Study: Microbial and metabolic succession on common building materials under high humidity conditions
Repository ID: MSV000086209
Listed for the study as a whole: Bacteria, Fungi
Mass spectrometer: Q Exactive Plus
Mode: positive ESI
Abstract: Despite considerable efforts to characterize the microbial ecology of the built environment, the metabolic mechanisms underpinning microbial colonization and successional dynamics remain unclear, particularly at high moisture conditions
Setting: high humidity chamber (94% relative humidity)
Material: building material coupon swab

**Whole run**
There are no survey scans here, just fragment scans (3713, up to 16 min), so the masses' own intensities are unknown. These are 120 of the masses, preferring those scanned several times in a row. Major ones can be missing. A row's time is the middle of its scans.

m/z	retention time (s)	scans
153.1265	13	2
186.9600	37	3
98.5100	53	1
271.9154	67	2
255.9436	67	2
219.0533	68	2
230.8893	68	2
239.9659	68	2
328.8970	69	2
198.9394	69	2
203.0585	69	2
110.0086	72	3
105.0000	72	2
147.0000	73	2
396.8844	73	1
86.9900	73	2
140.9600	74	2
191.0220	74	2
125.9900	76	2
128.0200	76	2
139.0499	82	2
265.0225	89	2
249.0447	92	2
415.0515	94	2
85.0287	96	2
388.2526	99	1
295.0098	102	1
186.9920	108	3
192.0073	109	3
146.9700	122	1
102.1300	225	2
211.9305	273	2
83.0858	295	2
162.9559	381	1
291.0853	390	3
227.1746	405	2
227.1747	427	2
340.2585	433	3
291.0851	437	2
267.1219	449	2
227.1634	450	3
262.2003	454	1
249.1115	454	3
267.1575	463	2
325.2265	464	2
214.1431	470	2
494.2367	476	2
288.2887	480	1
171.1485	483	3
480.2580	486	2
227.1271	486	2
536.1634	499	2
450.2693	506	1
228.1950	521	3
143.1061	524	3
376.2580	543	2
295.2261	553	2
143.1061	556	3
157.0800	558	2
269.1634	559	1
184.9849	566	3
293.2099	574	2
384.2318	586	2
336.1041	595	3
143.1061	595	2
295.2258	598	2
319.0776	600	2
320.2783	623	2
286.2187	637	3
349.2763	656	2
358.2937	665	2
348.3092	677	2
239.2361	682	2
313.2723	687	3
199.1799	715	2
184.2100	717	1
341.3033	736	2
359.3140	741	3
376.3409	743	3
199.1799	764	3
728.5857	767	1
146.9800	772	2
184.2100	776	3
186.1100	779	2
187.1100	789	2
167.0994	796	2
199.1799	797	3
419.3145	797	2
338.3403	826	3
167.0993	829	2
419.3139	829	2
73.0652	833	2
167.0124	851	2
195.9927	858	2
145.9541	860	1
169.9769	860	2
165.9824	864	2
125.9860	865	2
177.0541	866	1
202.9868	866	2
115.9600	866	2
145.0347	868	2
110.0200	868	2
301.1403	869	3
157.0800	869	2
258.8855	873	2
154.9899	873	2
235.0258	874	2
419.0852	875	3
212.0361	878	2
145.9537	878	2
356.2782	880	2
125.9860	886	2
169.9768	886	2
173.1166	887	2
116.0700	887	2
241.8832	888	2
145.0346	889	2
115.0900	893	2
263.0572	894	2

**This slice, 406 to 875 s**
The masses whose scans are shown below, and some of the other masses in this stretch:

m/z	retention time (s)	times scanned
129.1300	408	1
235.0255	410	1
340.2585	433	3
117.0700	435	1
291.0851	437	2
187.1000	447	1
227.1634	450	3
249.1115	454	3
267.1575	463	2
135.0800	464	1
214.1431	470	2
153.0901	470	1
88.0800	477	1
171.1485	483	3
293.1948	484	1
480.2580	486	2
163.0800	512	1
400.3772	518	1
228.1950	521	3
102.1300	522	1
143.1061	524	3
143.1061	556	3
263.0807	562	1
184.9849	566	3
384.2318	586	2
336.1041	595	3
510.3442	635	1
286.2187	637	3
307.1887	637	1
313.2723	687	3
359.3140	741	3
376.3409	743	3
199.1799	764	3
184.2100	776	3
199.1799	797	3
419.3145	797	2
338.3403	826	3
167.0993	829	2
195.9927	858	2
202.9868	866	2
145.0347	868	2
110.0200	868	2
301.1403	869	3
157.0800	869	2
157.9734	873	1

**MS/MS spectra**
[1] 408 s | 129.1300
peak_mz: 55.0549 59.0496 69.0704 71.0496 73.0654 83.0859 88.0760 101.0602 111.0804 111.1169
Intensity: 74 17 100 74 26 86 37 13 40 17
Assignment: Small ions: 55.0549 C4H7+. Formula: undetermined. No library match.

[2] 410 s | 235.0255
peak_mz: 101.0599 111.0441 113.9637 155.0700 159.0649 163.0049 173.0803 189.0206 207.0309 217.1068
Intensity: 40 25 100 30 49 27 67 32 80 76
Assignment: Probably not a sample metabolite as such: iron adduct ion, FeC7H15O5+. Confidence 0.90.

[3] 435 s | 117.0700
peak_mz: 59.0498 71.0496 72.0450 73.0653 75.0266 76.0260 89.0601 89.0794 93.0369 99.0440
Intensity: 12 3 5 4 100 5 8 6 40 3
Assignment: Tentative composition C9H9+. This ion alone may not settle the call. Some main peaks are unassigned, so the spectrum may be mixed.

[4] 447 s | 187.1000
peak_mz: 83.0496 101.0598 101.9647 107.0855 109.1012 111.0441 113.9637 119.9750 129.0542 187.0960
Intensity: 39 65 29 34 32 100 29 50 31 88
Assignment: Small ions: 109.1012 C8H13+, 107.0855 C8H11+. Formula: undetermined. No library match.

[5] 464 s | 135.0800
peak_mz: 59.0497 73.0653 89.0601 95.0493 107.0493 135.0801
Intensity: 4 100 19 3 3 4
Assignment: The ion is C9H11O+.

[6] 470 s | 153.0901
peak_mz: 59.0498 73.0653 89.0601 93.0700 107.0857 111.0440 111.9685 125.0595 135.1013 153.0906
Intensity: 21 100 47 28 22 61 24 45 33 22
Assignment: Likely formula C9H12O2 ([M+H]+, ion C9H13O2+). Confidence 0.76.
Peaks: 59.0498: C3H7O+ (loss of C6H6O); 73.0653: C4H9O+ (loss of C5H4O); 93.0700: C7H9+ (loss of C2H4O2); 107.0857: C8H11+ (loss of CH2O2); 111.0440: C6H7O2+ (loss of C3H6); 125.0595: C7H9O2+ (loss of C2H4); 153.0906: C9H13O2+ precursor

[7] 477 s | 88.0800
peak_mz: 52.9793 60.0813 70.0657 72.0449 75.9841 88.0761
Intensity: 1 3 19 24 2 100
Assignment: Formula: undetermined. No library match.

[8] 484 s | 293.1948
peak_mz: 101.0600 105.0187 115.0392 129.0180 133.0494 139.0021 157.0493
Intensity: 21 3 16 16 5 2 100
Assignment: Small ions: 101.0600 C5H9O2+. Formula: undetermined. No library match.

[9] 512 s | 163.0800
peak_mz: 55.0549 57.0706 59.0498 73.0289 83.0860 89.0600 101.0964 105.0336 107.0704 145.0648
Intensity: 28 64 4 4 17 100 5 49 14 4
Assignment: Small ions: 89.0600 C4H9O2+, 83.0860 C6H11+, 57.0706 C4H9+, 55.0549 C4H7+. Possible markers: 89.0600 (polyethylene glycol unit). Formula: undetermined. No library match.

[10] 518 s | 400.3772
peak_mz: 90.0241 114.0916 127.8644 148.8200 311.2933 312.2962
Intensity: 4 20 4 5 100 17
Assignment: Tentative composition C24H50NO3+. Confidence 0.89.
Peaks: 114.0916: C6H12NO+; 311.2933: C20H39O2+ (loss of C4H11NO)
Chance of each structure for C24H50NO3 [M]+: 2-hydroxyethyl-dimethyl-(2-octadecanoyloxyethyl)azanium, CCCCCCCCCCCCCCCCCC(=O)OCC[N+](C)(C)CCO (0.13); none of these (0.87)

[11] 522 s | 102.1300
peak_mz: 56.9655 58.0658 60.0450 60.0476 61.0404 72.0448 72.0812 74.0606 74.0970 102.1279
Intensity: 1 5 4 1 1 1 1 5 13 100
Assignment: Likely formula C6H15N ([M+H]+, ion C6H16N+). Confidence 0.87. Likely class: Organonitrogen compounds.
Peaks: 58.0658: C3H8N+ (loss of C3H8); 72.0812: C4H10N+ (loss of C2H6); 74.0970: C4H12N+ (loss of C2H4); 102.1279: C6H16N+ precursor
Chance of each structure for C6H15N [M+H]+: Triethylamine, CCN(CC)CC (0.13); hexylamine, CCCCCCN (0.09); methanidyl(pentan-2-yl)azanium, [CH2-][NH2+]C(C)CCC (0.06); none of these (0.72)

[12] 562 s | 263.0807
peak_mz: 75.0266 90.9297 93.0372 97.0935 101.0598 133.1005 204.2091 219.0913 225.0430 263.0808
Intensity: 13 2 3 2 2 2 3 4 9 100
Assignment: Mass differences fit CO2 to 219.0913. Small ions: 133.1005 C10H13+. Formula: undetermined. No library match.

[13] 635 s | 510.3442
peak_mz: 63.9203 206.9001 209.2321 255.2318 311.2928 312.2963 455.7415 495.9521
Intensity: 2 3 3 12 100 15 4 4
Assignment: Ranked ion formulas (unconfirmed): C25H52NO7S+ 0.10. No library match.

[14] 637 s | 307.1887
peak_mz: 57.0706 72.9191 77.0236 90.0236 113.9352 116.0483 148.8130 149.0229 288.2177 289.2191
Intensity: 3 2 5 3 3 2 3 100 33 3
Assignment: Likely formula C18H26O4 ([M+H]+, ion C18H27O4+). Confidence 0.74. Likely class: Benzene and substituted derivatives.
Peaks: 77.0236: C2H5O3+; 149.0229: C8H5O3+
Chance of each structure for C18H26O4 [M+H]+: Decyl hydrogen phthalate, CCCCCCCCCCOC(=O)c1ccccc1C(=O)O (0.14); Dipentyl phthalate, CCCCCOC(=O)c1ccccc1C(=O)OCCCCC (0.06); Monoisodecyl phthalate, CC(C)CCCCCCCOC(=O)c1ccccc1C(=O)O (0.03); 2-(2-methylnonan-3-yloxycarbonyl)benzoic acid, CCCCCCC(OC(=O)c1ccccc1C(=O)O)C(C)C (0.03); none of these (0.74)

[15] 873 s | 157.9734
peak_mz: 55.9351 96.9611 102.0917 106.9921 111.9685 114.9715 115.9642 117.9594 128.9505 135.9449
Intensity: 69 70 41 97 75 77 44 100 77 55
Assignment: Likely inorganic or metal-containing ion. Confidence 0.80.

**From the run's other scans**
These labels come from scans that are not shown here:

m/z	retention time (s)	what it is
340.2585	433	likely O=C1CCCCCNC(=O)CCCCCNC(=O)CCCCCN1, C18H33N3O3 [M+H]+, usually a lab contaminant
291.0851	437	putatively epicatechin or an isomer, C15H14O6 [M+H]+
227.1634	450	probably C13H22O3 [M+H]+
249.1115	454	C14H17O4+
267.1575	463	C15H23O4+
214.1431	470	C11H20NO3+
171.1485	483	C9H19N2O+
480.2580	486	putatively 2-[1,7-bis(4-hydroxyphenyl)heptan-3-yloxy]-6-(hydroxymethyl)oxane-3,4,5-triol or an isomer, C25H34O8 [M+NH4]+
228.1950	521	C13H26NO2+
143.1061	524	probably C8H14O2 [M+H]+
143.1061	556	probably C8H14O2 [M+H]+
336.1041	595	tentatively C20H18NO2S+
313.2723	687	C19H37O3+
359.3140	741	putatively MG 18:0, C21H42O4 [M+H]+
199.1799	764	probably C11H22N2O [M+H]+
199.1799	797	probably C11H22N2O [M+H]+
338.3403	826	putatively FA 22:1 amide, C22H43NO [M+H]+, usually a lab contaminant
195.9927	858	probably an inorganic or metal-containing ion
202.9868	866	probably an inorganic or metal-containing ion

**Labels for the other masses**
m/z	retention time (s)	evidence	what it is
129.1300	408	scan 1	unlabelled
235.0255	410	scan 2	probably an iron adduct ion
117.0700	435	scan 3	tentatively C9H9+ (the spectrum may be mixed)
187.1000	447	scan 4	unlabelled
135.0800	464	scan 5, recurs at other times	probably C9H11O+ (perhaps background, or a peak's tail)
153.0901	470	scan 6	probably C9H12O2 [M+H]+
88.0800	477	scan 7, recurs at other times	unlabelled (perhaps background, or a peak's tail)
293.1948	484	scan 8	unlabelled
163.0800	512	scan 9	unlabelled
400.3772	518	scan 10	tentatively C24H50NO3+
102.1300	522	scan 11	probably C6H15N [M+H]+
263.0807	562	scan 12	unlabelled
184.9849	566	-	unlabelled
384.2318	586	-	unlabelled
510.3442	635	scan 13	unlabelled
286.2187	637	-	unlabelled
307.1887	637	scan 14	probably C18H26O4 [M+H]+
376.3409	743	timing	probably [M+NH4]+ of the molecule that gives 359.3140 (putatively MG 18:0)
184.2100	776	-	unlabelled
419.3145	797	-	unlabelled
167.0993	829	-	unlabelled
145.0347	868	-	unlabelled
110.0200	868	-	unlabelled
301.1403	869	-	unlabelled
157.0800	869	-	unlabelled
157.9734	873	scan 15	probably an inorganic or metal-containing ion

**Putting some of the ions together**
- At 741 s, 2 masses probably come from one molecule, putatively MG 18:0 (C21H42O4): 359.3140 [M+H]+ and 376.3409 [M+NH4]+.